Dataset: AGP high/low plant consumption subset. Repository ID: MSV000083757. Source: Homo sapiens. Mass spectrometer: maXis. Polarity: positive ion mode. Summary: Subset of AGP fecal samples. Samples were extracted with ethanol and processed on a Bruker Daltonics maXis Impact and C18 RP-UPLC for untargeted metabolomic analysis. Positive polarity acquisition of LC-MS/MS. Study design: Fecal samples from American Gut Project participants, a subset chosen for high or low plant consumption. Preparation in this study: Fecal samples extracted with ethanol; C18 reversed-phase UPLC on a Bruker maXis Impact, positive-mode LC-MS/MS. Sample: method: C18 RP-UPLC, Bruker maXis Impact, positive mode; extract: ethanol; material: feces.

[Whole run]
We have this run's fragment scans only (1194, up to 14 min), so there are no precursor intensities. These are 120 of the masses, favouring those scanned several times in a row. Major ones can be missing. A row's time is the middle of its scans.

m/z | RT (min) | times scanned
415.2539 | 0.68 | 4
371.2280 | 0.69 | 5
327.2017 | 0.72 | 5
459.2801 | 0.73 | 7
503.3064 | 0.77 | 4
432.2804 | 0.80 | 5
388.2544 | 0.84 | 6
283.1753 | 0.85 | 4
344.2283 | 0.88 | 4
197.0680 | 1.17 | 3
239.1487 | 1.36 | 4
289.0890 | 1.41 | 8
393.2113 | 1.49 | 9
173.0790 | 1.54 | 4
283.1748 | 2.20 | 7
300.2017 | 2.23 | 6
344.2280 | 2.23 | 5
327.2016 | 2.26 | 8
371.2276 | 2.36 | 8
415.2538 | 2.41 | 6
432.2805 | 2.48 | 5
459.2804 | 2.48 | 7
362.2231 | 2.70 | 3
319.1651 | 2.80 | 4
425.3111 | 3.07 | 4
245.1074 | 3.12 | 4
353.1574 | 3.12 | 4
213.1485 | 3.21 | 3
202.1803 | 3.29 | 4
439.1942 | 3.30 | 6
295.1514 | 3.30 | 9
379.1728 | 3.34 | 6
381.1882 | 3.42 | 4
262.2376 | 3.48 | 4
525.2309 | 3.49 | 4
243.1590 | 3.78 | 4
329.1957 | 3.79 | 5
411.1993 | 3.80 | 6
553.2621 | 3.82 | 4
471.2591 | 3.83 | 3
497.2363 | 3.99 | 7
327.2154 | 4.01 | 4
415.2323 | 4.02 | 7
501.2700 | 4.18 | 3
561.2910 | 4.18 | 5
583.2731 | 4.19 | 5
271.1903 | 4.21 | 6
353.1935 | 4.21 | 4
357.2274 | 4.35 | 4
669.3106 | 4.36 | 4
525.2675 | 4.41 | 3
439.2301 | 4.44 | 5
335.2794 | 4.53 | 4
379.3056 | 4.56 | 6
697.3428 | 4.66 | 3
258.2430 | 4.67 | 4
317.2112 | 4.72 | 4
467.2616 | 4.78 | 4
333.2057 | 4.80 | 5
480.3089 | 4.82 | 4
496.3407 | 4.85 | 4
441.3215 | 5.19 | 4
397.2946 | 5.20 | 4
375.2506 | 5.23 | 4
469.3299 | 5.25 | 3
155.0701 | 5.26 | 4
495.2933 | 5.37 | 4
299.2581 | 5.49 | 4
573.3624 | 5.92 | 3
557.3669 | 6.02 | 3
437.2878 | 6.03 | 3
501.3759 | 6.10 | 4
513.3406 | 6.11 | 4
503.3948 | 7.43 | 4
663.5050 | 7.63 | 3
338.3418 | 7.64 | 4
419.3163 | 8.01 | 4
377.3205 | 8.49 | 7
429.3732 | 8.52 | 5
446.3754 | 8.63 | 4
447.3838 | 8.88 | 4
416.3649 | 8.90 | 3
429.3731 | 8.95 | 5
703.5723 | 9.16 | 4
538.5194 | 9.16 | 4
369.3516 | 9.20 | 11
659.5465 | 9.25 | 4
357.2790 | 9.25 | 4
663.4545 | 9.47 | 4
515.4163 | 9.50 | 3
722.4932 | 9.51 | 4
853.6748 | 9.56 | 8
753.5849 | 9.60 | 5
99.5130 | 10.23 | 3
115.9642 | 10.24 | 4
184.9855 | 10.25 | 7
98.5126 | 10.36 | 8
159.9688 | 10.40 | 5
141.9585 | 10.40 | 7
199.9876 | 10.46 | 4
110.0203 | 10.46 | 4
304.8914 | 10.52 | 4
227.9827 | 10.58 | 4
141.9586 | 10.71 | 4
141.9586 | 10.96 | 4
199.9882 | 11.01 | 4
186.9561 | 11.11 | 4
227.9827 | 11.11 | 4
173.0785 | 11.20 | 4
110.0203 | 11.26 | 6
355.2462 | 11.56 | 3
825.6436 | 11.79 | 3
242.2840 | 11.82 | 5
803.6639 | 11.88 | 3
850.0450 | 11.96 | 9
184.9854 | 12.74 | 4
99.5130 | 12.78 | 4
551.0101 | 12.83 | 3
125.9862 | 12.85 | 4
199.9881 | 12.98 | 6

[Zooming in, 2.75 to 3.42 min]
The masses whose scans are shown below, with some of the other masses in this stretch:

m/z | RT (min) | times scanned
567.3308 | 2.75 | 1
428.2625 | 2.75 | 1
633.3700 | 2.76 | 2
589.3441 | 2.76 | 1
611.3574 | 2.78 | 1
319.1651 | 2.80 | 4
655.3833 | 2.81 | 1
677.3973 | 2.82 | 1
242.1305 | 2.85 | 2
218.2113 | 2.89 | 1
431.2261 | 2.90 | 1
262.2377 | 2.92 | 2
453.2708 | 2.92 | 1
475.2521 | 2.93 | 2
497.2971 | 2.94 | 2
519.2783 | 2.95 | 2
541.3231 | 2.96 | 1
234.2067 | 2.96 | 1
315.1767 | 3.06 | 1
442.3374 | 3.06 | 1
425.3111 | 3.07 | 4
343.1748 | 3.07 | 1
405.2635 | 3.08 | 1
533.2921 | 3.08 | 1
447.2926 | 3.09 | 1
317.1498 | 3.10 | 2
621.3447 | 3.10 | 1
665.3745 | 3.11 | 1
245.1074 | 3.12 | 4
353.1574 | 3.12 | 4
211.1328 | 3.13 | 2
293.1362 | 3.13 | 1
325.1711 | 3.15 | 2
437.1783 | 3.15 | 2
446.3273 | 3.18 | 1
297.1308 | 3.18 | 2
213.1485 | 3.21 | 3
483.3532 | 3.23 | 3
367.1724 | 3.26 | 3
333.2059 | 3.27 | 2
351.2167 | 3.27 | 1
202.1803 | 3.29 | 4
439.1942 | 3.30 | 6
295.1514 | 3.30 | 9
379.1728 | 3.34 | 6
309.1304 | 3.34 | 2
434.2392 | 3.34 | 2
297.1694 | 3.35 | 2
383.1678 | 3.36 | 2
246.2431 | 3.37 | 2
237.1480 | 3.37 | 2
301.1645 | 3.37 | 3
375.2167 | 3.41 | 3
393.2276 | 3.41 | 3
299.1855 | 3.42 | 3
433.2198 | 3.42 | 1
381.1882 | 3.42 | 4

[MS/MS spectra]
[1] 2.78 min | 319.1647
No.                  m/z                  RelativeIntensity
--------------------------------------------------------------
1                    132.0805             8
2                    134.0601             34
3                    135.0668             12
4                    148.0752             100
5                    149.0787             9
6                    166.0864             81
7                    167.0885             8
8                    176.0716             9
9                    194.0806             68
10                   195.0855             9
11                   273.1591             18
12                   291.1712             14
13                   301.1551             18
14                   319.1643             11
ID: Ion C17H23N2O4+, likely [M+H]+ of C17H22N2O4; structure open. Estimated probability 0.86.
Fragment ions:
  m/z 132.0805 C9H10N+
  m/z 134.0601 C8H8NO+
  m/z 148.0752 C9H10NO+
  m/z 166.0864 C9H12NO2+
  m/z 176.0716 C10H10NO2+
  m/z 194.0806 C10H12NO3+
  m/z 273.1591 C16H21N2O2+ (CH2O2 lost)
  m/z 291.1712 C16H23N2O3+ (CO lost)
  m/z 301.1551 C17H21N2O3+ (H2O lost)
  m/z 319.1643 C17H23N2O4+ precursor

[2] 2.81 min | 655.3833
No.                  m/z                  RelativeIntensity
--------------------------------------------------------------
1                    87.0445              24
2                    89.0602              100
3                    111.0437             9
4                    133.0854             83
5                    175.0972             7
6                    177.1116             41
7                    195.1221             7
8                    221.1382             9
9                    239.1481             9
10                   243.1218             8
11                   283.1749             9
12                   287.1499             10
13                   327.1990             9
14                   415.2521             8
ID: Low-mass fragments fit 89.0602 C4H9O2+, 87.0445 C4H7O2+. Often a marker: 89.0602 (polyethylene glycol unit); isomers are possible. Formula: undetermined. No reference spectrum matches.

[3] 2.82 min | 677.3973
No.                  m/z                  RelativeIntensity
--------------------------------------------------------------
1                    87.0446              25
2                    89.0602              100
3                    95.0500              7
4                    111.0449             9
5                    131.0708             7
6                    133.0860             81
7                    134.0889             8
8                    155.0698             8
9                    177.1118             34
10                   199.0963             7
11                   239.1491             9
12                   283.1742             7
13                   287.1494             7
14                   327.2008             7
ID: Low-mass fragments fit 133.0860 C6H13O3+, 131.0708 C6H11O3+, 111.0449 C6H7O2+, 95.0500 C6H7O+, 89.0602 C4H9O2+, 87.0446 C4H7O2+. Often a marker: 133.0860 (polyethylene glycol unit), 89.0602 (polyethylene glycol unit); isomers are possible. Formula: undetermined. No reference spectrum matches.

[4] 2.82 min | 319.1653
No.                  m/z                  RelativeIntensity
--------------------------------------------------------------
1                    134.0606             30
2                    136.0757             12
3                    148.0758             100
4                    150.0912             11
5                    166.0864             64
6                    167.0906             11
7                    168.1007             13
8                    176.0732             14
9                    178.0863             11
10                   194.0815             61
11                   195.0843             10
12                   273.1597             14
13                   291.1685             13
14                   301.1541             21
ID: Ion C17H23N2O4+, likely [M+H]+ of C17H22N2O4; structure open. Estimated probability 0.84.
Fragment ions:
  m/z 134.0606 C8H8NO+
  m/z 136.0757 C8H10NO+
  m/z 148.0758 C9H10NO+
  m/z 150.0912 C9H12NO+
  m/z 166.0864 C9H12NO2+
  m/z 178.0863 C10H12NO2+
  m/z 194.0815 C10H12NO3+
  m/z 273.1597 C16H21N2O2+ (CH2O2 lost)
  m/z 301.1541 C17H21N2O3+ (H2O lost)

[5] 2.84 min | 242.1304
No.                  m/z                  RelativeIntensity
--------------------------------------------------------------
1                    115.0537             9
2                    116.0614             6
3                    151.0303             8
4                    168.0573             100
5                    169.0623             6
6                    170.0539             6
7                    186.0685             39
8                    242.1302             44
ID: threo-Dihydrobupropion, CC(NC(C)(C)C)C(O)c1cccc(Cl)c1; C13H20ClNO, [M+H]+. No standard was run. Estimated probability 0.96.
Fragment ions:
  m/z 115.0537 C9H7+
  m/z 168.0573 C9H11ClN+ (C4H10O lost)
  m/z 186.0685 C9H13ClNO+ (C4H8 lost)
  m/z 242.1302 C13H21ClNO+ precursor
Chance of each structure for C13H20ClNO [M+H]+:
  threo-Dihydrobupropion, CC(NC(C)(C)C)C(O)c1cccc(Cl)c1, p=96%
  other, p=4%

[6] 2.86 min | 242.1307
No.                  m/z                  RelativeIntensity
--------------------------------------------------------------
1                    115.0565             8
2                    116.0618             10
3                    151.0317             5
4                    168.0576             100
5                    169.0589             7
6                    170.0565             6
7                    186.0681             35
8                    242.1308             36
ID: threo-Dihydrobupropion, CC(NC(C)(C)C)C(O)c1cccc(Cl)c1; C13H20ClNO, [M+H]+. No standard was run. Estimated probability 0.96.
Fragment ions:
  m/z 168.0576 C9H11ClN+ (C4H10O lost)
  m/z 186.0681 C9H13ClNO+ (C4H8 lost)
  m/z 242.1308 C13H21ClNO+ precursor
Chance of each structure for C13H20ClNO [M+H]+:
  threo-Dihydrobupropion, CC(NC(C)(C)C)C(O)c1cccc(Cl)c1, p=96%
  other, p=4%

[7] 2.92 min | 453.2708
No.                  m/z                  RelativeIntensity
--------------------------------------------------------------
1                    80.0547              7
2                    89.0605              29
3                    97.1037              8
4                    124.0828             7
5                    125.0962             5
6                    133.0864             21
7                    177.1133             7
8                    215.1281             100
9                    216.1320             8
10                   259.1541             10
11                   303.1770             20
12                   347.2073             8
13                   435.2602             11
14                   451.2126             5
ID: Ion C21H41O10+, likely [M+H]+ of C21H40O10; structure open. Estimated probability 0.84.
Fragment ions:
  m/z 89.0605 C4H9O2+
  m/z 125.0962 C8H13O+
  m/z 133.0864 C6H13O3+
  m/z 177.1133 C8H17O4+
  m/z 215.1281 C11H19O4+
  m/z 259.1541 C13H23O5+
  m/z 347.2073 C17H31O7+
  m/z 435.2602 C21H39O9+ (H2O lost)
Chance of each structure for C21H40O10 [M+H]+:
  O=C(O)CCCCCCCC(=O)OCCOCCOCCOCCOCCOCCO (in silico), p=20%
  other, p=80%

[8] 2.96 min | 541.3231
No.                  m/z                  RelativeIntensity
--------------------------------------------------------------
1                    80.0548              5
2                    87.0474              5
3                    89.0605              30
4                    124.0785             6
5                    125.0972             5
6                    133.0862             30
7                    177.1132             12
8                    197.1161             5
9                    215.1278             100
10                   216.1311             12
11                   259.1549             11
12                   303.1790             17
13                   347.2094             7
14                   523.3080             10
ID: Ion C25H49O12+, likely [M+H]+ of C25H48O12; structure open. Estimated probability 0.93.
Fragment ions:
  m/z 89.0605 C4H9O2+
  m/z 125.0972 C8H13O+
  m/z 133.0862 C6H13O3+
  m/z 177.1132 C8H17O4+
  m/z 215.1278 C11H19O4+
  m/z 259.1549 C13H23O5+
Chance of each structure for C25H48O12 [M+H]+:
  O=C(O)CCCCCCCC(=O)OCCOCCOCCOCCOCCOCCOCCOCCO (in silico), p=19%
  other, p=81%

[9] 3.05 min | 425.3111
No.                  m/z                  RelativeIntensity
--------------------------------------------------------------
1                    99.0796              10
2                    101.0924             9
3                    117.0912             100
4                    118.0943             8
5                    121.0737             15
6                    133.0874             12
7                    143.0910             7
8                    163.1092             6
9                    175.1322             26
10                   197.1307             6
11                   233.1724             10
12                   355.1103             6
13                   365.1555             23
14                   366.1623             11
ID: Likely PPG (7), CC(O)COC(C)COC(C)COC(C)COC(C)COC(C)COC(C)CO or a close isomer (C21H44O8, [M+H]+). Estimated probability 0.75.
Fragment ions:
  m/z 99.0796 C6H11O+
  m/z 117.0912 C6H13O2+
  m/z 175.1322 C9H19O3+
Chance of each structure for C21H44O8 [M+H]+:
  PPG (7), CC(O)COC(C)COC(C)COC(C)COC(C)COC(C)COC(C)CO, p=43%
  CC(O)COCC(C)OCC(C)OCC(C)OCC(C)OCC(C)OCC(C)O, p=14%
  other, p=43%

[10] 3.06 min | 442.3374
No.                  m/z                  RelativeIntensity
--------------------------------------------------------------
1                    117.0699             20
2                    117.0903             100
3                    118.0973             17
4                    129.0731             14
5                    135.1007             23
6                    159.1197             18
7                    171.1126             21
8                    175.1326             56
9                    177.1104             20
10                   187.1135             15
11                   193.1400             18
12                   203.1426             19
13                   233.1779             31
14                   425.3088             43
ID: Elutes with scan 9, and the two masses fit one molecule, C21H44O8, as [M+H]+ there and [M+NH4]+ here. The ion is then C21H48NO8+.

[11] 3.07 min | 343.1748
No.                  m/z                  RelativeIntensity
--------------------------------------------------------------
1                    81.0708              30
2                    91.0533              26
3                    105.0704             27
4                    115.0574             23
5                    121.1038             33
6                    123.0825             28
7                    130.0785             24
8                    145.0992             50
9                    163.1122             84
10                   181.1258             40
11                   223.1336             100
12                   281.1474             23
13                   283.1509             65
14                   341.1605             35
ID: Ion formula probably C17H27O7+. Some main peaks are unassigned, so the spectrum may be mixed.

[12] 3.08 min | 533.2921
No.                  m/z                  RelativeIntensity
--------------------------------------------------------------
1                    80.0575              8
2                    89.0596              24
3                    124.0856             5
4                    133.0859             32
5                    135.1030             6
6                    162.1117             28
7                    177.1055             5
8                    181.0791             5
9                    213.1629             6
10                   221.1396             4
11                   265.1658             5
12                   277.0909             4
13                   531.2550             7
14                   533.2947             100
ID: Ion formula probably C24H46NaO11+. This spectrum alone may not be enough to confirm it.

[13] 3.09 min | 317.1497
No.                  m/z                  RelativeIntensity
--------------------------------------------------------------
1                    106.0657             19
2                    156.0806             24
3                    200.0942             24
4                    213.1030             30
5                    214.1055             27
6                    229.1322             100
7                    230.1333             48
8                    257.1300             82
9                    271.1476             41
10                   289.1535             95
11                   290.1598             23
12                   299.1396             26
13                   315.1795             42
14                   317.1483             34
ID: Ion C17H21N2O4+, likely [M+H]+ of C17H20N2O4; structure open.

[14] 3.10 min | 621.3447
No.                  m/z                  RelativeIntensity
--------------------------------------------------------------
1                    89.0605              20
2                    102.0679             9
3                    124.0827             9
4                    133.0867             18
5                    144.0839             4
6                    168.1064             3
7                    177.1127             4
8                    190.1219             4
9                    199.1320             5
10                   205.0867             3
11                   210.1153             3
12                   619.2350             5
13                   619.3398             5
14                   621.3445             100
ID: Low-mass fragments fit 133.0867 C6H13O3+, 89.0605 C4H9O2+. Often a marker: 133.0867 (polyethylene glycol unit), 89.0605 (polyethylene glycol unit); isomers are possible. Formula: undetermined. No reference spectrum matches.

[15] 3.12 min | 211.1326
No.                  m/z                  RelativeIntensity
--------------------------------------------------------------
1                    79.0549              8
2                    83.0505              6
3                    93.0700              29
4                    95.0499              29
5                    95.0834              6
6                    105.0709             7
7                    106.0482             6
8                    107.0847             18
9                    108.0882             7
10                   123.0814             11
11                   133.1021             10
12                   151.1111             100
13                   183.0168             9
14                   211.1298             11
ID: Ion C12H19O3+, likely [M+H]+ of C12H18O3; structure open. A better scan would help confirm this. Estimated probability 0.74.
Fragment ions:
  m/z 79.0549 C6H7+
  m/z 93.0700 C7H9+
  m/z 95.0499 C6H7O+
  m/z 105.0709 C8H9+
  m/z 107.0847 C8H11+
  m/z 123.0814 C8H11O+ (C4H8O2 lost)
  m/z 133.1021 C10H13+ (C2H6O3 lost)
  m/z 151.1111 C10H15O+ (C2H4O2 lost)
Chance of each structure for C12H18O3 [M+H]+:
  Jasmonic acid, CCC=CCC1C(=O)CCC1CC(=O)O, p=13%
  (3-oxo-2-pent-4-enylcyclopentyl) acetate, C=CCCCC1C(=O)CCC1OC(C)=O, p=3%
  [2-(3-methylbut-2-enyl)-3-oxocyclopentyl] acetate, CC(=O)OC1CCC(=O)C1CC=C(C)C, p=3%
  other, p=81%

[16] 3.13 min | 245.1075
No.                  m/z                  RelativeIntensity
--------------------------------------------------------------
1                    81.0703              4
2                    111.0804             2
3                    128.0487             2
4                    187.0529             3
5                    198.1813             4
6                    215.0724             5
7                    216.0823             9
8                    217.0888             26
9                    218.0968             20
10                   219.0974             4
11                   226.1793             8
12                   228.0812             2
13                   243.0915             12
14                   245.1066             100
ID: Ion C17H13N2+, likely [M+H]+ of C17H12N2; structure open. Estimated probability 0.81.
Fragment ions:
  m/z 128.0487 C9H6N+
  m/z 215.0724 C16H9N+•
  m/z 217.0888 C16H11N+•
  m/z 218.0968 C16H12N+ (HCN lost)
  m/z 228.0812 C17H10N+ (NH3 lost)
  m/z 245.1066 C17H13N2+ precursor

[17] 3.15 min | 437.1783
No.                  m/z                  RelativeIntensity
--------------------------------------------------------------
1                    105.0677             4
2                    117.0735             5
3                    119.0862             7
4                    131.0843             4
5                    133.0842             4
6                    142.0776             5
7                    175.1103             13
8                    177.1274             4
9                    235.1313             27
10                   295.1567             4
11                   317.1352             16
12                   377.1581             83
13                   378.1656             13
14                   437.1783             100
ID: Ion C20H30NaO9+, likely [M+Na]+ of C20H30O9; structure open. Estimated probability 0.96. Likely class: Carboxylic acids and derivatives.
Fragment ions:
  m/z 119.0862 C9H11+
  m/z 175.1103 C10H16NaO+
  m/z 177.1274 C12H17O+
  m/z 235.1313 C12H20NaO3+
  m/z 317.1352 C16H22NaO5+
  m/z 377.1581 C18H26NaO7+ (C2H4O2 lost)
  m/z 378.1656 C18H27NaO7+•
  m/z 437.1783 C20H30NaO9+ precursor
Chance of each structure for C20H30O9 [M+Na]+:
  C=C(CCOC(C)=O)CC1CC(OC(C)=O)C(OC(C)=O)C(CCOC(C)=O)O1, p=11%
  CC(=O)OC(C)CC(CC(CC1CC2CC(CC(=O)O2)O1)OC(C)=O)OC(C)=O (in silico), p=9%
  CC(=O)OC(C)CC(CC(CC1CC(OC(C)=O)C=CO1)OC(C)=O)OC(C)=O (in silico), p=5%
  C=CC(CC(COC(C)=O)OC(C)=O)OC(C=C)CC(COC(C)=O)OC(C)=O, p=4%
  other, p=71%

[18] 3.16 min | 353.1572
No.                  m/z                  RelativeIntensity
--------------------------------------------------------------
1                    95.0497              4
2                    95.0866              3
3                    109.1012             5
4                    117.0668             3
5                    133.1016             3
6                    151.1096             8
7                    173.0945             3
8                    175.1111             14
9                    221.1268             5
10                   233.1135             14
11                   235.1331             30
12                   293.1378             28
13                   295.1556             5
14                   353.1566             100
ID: Ion C16H26NaO7+, likely [M+Na]+ of C16H26O7; structure open. Estimated probability 0.95.
Fragment ions:
  m/z 95.0497 C6H7O+
  m/z 95.0866 C7H11+
  m/z 109.1012 C8H13+
  m/z 133.1016 C10H13+
  m/z 151.1096 C8H16NaO+
  m/z 173.0945 C10H14NaO+
  m/z 175.1111 C12H15O+
  m/z 235.1331 C14H19O3+
  m/z 293.1378 C16H21O5+
  m/z 295.1556 C16H23O5+
  m/z 353.1566 C16H26NaO7+ precursor

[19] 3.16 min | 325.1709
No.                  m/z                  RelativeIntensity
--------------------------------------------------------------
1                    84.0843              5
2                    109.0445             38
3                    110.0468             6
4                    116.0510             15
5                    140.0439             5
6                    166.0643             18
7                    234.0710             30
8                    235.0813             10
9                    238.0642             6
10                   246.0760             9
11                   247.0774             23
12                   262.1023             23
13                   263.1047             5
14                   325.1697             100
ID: Ranked ion formulas (unconfirmed): C20H22FN2O+ 0.93. If right, neutral C20H21FN2O, [M+H]+. If C20H22FN2O+: fragments: 262.1023 C18H13FN+, 116.0510 C5H7FNO+, 109.0445 C7H6F+. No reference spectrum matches.

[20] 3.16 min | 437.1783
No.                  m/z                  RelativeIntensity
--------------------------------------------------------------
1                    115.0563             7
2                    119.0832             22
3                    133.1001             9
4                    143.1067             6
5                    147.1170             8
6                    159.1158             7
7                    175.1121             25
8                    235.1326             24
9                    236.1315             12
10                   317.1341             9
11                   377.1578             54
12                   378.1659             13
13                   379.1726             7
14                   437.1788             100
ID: The ion is C20H30NaO9+. Estimated probability 0.92.
Fragment ions:
  m/z 143.1067 C8H15O2+
  m/z 147.1170 C11H15+
  m/z 175.1121 C12H15O+
  m/z 235.1326 C14H19O3+
  m/z 377.1578 C18H26NaO7+ (C2H4O2 lost)
  m/z 378.1659 C18H27NaO7+•
  m/z 379.1726 C18H28NaO7+ (C2H2O2 lost)
  m/z 437.1788 C20H30NaO9+ precursor

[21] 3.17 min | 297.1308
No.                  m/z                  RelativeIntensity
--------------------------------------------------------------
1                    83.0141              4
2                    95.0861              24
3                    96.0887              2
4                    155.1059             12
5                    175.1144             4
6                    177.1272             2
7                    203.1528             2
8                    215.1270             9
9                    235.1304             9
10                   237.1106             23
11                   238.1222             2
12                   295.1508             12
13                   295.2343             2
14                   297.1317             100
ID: Ion C13H22NaO6+, likely [M+Na]+ of C13H22O6; structure open. Estimated probability 0.94.
Fragment ions:
  m/z 95.0861 C7H11+
  m/z 177.1272 C12H17O+
  m/z 235.1304 C12H20NaO3+ (CH2O3 lost)
  m/z 237.1106 C11H18NaO4+ (C2H4O2 lost)
  m/z 297.1317 C13H22NaO6+ precursor
Chance of each structure for C13H22O6 [M+Na]+:
  2,2-bis(acetyloxymethyl)pentyl acetate, CCCC(COC(C)=O)(COC(C)=O)COC(C)=O, p=24%
  CCCCC(OC(C)=O)C(COC(C)=O)OC(C)=O (in silico), p=4%
  4,7-diacetyloxyheptyl acetate, CC(=O)OCCCC(CCCOC(C)=O)OC(C)=O, p=4%
  (3,5-diacetyloxy-2,4-dimethylpentyl) acetate, CC(=O)OCC(C)C(OC(C)=O)C(C)COC(C)=O, p=3%
  other, p=65%

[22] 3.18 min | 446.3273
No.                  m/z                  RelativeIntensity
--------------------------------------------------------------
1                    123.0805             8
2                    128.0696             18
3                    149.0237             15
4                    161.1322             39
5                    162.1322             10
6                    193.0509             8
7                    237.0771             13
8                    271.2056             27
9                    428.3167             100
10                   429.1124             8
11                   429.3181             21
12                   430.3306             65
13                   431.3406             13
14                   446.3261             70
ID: The ion is C27H44NO4+. Estimated probability 1.00. Likely class: Steroids and steroid derivatives.
Fragment ions:
  m/z 123.0805 C8H11O+
  m/z 149.0237 C8H5O3+
  m/z 161.1322 C12H17+
  m/z 271.2056 C19H27O+
  m/z 428.3167 C27H42NO3+ (H2O lost)
  m/z 446.3261 C27H44NO4+ precursor

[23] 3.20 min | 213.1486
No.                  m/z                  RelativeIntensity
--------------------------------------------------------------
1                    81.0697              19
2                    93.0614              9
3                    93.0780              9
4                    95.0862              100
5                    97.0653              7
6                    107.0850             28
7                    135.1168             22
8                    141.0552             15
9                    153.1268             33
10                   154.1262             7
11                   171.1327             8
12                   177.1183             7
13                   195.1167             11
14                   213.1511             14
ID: Ion C12H21O3+, likely [M+H]+ of C12H20O3; structure open. Estimated probability 0.72.
Fragment ions:
  m/z 81.0697 C6H9+
  m/z 95.0862 C7H11+
  m/z 97.0653 C6H9O+
  m/z 107.0850 C8H11+
  m/z 135.1168 C10H15+ (C2H6O3 lost)
  m/z 141.0552 C7H9O3+ (C5H12 lost)
  m/z 153.1268 C10H17O+ (C2H4O2 lost)
  m/z 213.1511 C12H21O3+ precursor

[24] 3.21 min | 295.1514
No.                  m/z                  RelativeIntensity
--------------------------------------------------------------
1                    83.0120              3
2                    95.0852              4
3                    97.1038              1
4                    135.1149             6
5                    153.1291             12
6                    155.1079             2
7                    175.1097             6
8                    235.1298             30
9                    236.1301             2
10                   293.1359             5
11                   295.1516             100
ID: Ion C14H24NaO5+, likely [M+Na]+ of C14H24O5; structure open. Estimated probability 0.90.
Fragment ions:
  m/z 83.0120 C4H3O2+
  m/z 95.0852 C7H11+
  m/z 175.1097 C10H16NaO+
  m/z 235.1298 C12H20NaO3+ (C2H4O2 lost)
  m/z 295.1516 C14H24NaO5+ precursor
Chance of each structure for C14H24O5 [M+Na]+:
  CC(=O)OC1CC(C(C)(C)O)C(OC(C)=O)CC1C, p=32%
  CC(=O)OCC(C)C1OCC(OC(C)=O)C(C)C1C, p=5%
  CCC1(C(C)C)OC(OC(C)=O)C(OC(C)=O)C1C, p=5%
  [(3R,4S)-2-acetyloxy-4,5,5-triethyloxolan-3-yl] acetate, CCC1C(OC(C)=O)C(OC(C)=O)OC1(CC)CC, p=4%
  other, p=54%

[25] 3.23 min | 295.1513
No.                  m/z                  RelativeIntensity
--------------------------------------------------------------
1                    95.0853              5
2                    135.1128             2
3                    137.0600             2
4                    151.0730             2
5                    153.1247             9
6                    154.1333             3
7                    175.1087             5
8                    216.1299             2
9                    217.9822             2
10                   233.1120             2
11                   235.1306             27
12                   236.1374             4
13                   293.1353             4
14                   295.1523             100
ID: Ion C14H24NaO5+, likely [M+Na]+ of C14H24O5; structure open. Estimated probability 0.90.
Fragment ions:
  m/z 95.0853 C7H11+
  m/z 137.0600 C8H9O2+
  m/z 151.0730 C7H12NaO2+
  m/z 153.1247 C8H18NaO+
  m/z 175.1087 C10H16NaO+
  m/z 235.1306 C12H20NaO3+ (C2H4O2 lost)
  m/z 295.1523 C14H24NaO5+ precursor
Chance of each structure for C14H24O5 [M+Na]+:
  CC(=O)OC1CC(C(C)(C)O)C(OC(C)=O)CC1C, p=32%
  CC(=O)OCC(C)C1OCC(OC(C)=O)C(C)C1C, p=5%
  CCC1(C(C)C)OC(OC(C)=O)C(OC(C)=O)C1C, p=5%
  [(3R,4S)-2-acetyloxy-4,5,5-triethyloxolan-3-yl] acetate, CCC1C(OC(C)=O)C(OC(C)=O)OC1(CC)CC, p=4%
  other, p=54%

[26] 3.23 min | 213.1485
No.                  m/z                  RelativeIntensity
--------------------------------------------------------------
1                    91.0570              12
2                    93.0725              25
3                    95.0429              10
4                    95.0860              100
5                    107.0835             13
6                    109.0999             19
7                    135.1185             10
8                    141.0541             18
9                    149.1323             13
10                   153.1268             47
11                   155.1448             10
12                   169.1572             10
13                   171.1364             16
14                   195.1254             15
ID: The ion is C12H21O3+. Estimated probability 0.99.
Fragment ions:
  m/z 95.0860 C7H11+
  m/z 141.0541 C7H9O3+ (C5H12 lost)
  m/z 149.1323 C11H17+ (CH2O2 + H2O lost)
  m/z 153.1268 C10H17O+ (C2H4O2 lost)
Chance of each structure for C12H20O3 [M+H]+:
  2-Acetoxy-1,8-cineole, (+)-endo-, CC(=O)OC1CC2CCC1(C)OC2(C)C, p=11%
  CC(=O)OC1CC2(C)CCC1C(C)(C)O2, p=8%
  2-hexyl-3,3a,4,6a-tetrahydro-2H-furo[2,3-b]furan-5-one, CCCCCCC1CC2CC(=O)OC2O1, p=5%
  CC(=O)OC1CC2(C(C)C)CCC1(C)O2, p=5%
  other, p=71%

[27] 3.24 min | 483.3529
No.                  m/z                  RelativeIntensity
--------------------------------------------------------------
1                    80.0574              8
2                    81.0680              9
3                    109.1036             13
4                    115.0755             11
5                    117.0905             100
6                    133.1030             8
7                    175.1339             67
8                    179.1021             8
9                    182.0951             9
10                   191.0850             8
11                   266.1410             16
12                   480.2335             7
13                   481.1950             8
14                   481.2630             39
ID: Likely PPG (8), CC(O)COC(C)COC(C)COC(C)COC(C)COC(C)COC(C)COC(C)CO (C24H50O9, [M+H]+). Estimated probability 0.83.
Fragment ions:
  m/z 115.0755 C6H11O2+
  m/z 117.0905 C6H13O2+
  m/z 175.1339 C9H19O3+
Chance of each structure for C24H50O9 [M+H]+:
  PPG (8), CC(O)COC(C)COC(C)COC(C)COC(C)COC(C)COC(C)COC(C)CO, p=83%
  CC(O)COC(C)COC(C)COC(C)COCC(C)OCC(C)OCC(C)OCC(C)O, p=4%
  other, p=13%

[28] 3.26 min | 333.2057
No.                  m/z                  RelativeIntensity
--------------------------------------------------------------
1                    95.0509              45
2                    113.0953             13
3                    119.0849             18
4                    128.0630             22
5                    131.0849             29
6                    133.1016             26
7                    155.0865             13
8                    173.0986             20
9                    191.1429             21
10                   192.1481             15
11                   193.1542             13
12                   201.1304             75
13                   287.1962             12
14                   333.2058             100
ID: The ion is C20H29O4+.

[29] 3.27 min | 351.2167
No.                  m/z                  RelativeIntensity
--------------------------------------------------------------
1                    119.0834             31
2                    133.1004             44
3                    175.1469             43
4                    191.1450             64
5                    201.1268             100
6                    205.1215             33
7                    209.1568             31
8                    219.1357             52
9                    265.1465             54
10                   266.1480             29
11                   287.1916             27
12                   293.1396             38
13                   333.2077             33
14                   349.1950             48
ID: The ion is C20H31O5+. Some main peaks are unassigned, so the spectrum may be mixed.

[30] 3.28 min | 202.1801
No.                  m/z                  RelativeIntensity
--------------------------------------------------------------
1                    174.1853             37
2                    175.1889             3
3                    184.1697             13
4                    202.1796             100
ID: Ion C11H24NO2+, likely [M+H]+ of C11H23NO2; structure open. Estimated probability 0.97.
Fragment ions:
  m/z 174.1853 C10H24NO+ (CO lost)
  m/z 184.1697 C11H22NO+ (H2O lost)
  m/z 202.1796 C11H24NO2+ precursor
Chance of each structure for C11H23NO2 [M+H]+:
  CCCCCCCCN(C=O)CCO (in silico), p=18%
  other, p=82%

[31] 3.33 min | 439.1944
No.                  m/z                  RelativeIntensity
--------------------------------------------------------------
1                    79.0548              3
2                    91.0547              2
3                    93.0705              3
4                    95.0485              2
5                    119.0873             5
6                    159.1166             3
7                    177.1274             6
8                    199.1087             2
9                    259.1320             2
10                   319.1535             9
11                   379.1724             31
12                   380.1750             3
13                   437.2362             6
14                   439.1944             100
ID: Ion C20H32NaO9+, likely [M+Na]+ of C20H32O9; structure open. Estimated probability 0.94.
Fragment ions:
  m/z 79.0548 C6H7+
  m/z 91.0547 C7H7+
  m/z 93.0705 C7H9+
  m/z 95.0485 C6H7O+
  m/z 159.1166 C12H15+
  m/z 177.1274 C12H17O+
  m/z 199.1087 C12H16NaO+
  m/z 259.1320 C14H20NaO3+
  m/z 319.1535 C18H23O5+
  m/z 379.1724 C18H28NaO7+ (C2H4O2 lost)
  m/z 439.1944 C20H32NaO9+ precursor

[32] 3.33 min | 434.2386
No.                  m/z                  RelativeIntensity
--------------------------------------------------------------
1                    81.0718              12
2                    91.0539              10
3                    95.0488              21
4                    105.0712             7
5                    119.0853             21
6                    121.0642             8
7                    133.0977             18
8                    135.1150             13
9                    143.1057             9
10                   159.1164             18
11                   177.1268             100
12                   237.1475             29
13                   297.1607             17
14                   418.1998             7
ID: Comes out with scan 31, and the two masses fit one molecule, C20H32O9, as [M+Na]+ there and [M+NH4]+ here. So this ion is probably C20H36NO9+.
Fragment ions:
  m/z 91.0539 C7H7+
  m/z 95.0488 C6H7O+
  m/z 119.0853 C9H11+
  m/z 121.0642 C8H9O+
  m/z 159.1164 C12H15+
  m/z 177.1268 C12H17O+

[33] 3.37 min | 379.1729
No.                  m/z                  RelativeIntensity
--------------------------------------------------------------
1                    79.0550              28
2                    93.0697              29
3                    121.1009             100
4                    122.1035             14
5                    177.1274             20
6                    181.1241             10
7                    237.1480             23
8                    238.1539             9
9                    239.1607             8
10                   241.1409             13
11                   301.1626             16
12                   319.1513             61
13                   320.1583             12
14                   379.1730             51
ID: Ion C18H28NaO7+, likely [M+Na]+ of C18H28O7; structure open. Estimated probability 0.98.
Fragment ions:
  m/z 79.0550 C6H7+
  m/z 93.0697 C7H9+
  m/z 121.1009 C9H13+
  m/z 177.1274 C12H17O+
  m/z 237.1480 C14H21O3+
  m/z 241.1409 C11H22NaO4+
  m/z 319.1513 C16H24NaO5+ (C2H4O2 lost)
  m/z 379.1730 C18H28NaO7+ precursor

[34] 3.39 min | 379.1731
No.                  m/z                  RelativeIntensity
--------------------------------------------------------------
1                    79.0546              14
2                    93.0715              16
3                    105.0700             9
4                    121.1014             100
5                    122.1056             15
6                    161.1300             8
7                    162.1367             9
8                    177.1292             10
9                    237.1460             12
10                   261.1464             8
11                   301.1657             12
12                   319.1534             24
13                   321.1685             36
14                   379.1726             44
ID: Ion C18H28NaO7+, likely [M+Na]+ of C18H28O7; structure open. Estimated probability 0.94. Likely class: Carboxylic acids and derivatives.
Fragment ions:
  m/z 79.0546 C6H7+
  m/z 105.0700 C8H9+
  m/z 121.1014 C9H13+
  m/z 237.1460 C12H22NaO3+
  m/z 261.1464 C14H22NaO3+
  m/z 301.1657 C15H25O6+ (C3H3NaO lost)
  m/z 321.1685 C16H26NaO5+ (C2H2O2 lost)
  m/z 379.1726 C18H28NaO7+ precursor

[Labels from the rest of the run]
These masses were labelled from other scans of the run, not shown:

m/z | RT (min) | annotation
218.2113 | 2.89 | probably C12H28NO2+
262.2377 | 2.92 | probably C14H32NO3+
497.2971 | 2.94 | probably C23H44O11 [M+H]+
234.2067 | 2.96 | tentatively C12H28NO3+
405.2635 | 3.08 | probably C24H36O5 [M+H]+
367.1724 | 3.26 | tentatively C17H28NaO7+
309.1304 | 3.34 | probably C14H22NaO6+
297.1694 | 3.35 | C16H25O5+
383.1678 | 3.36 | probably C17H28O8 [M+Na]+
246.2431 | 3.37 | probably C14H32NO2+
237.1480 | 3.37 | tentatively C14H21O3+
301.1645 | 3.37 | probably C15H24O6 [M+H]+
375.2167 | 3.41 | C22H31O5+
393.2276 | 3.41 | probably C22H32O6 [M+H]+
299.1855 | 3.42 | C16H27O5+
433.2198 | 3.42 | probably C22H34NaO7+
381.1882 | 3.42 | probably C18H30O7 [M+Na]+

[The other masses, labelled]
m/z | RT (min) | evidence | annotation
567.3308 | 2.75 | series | likely a PEG-type polymer or detergent, one of a series 44.026 Da apart in neutral mass
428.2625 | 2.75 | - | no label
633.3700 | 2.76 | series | likely a PEG-type polymer or detergent, one of a series 44.026 Da apart in neutral mass
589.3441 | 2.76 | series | likely a PEG-type polymer or detergent, one of a series 44.026 Da apart in neutral mass
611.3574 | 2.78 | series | likely a PEG-type polymer or detergent, one of a series 44.026 Da apart in neutral mass
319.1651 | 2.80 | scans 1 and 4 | probably C17H22N2O4 [M+H]+
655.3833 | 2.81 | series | likely a PEG-type polymer or detergent, one of a series 44.026 Da apart in neutral mass
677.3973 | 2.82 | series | likely a PEG-type polymer or detergent, one of a series 44.026 Da apart in neutral mass
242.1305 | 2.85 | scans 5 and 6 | threo-Dihydrobupropion, C13H20ClNO [M+H]+
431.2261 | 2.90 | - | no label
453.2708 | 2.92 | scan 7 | probably C21H40O10 [M+H]+
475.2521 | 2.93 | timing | probably [M+Na]+ of the molecule that gives 453.2708 (C21H40O10)
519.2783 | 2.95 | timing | probably [M+Na]+ of the molecule that gives 497.2971 (C23H44O11)
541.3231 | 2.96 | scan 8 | probably C25H48O12 [M+H]+
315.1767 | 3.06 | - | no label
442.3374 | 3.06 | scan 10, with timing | probably [M+NH4]+ of the molecule that gives 425.3111 (likely PPG (7) or an isomer), usually a lab contaminant
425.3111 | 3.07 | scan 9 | likely PPG (7) or an isomer, C21H44O8 [M+H]+, usually a lab contaminant
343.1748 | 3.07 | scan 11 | tentatively C17H27O7+ (the spectrum may be mixed)
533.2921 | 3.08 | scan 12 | tentatively C24H46NaO11+
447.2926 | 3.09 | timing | probably [M+Na]+ of the molecule that gives 425.3111 (likely PPG (7) or an isomer), usually a lab contaminant
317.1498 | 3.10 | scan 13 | probably C17H20N2O4 [M+H]+
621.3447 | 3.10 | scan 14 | no label
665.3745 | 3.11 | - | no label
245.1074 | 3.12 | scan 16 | probably C17H12N2 [M+H]+
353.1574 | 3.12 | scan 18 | probably C16H26O7 [M+Na]+
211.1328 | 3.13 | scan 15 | probably C12H18O3 [M+H]+
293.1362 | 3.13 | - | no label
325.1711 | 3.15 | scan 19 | no label
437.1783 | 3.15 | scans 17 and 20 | probably C20H30O9 [M+Na]+
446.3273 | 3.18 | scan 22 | C27H44NO4+
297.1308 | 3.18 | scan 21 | probably C13H22O6 [M+Na]+
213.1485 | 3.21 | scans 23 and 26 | probably C12H20O3 [M+H]+
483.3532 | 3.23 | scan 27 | likely PPG (8), C24H50O9 [M+H]+, usually a lab contaminant
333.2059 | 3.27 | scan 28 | probably C20H29O4+
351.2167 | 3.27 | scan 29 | probably C20H31O5+ (the spectrum may be mixed)
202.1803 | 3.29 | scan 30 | probably C11H23NO2 [M+H]+
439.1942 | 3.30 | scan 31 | probably C20H32O9 [M+Na]+
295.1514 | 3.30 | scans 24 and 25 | probably C14H24O5 [M+Na]+
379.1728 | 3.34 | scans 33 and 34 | probably C18H28O7 [M+Na]+
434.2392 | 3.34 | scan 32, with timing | probably [M+NH4]+ of the molecule that gives 439.1942 (C20H32O9)

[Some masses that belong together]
- At 2.92 min, 2 masses probably come from one molecule, C21H40O10: 453.2708 [M+H]+ and 475.2521 [M+Na]+.
- At 2.94 min, 2 masses probably come from one molecule, C23H44O11: 497.2971 [M+H]+ and 519.2783 [M+Na]+.
- At 3.07 min, 3 masses probably come from one molecule, likely PPG (7) or an isomer (C21H44O8), usually a lab contaminant: 425.3111 [M+H]+, 447.2926 [M+Na]+ and 442.3374 [M+NH4]+.
- At 3.30 min, 2 masses probably come from one molecule, C20H32O9: 439.1942 [M+Na]+ and 434.2392 [M+NH4]+.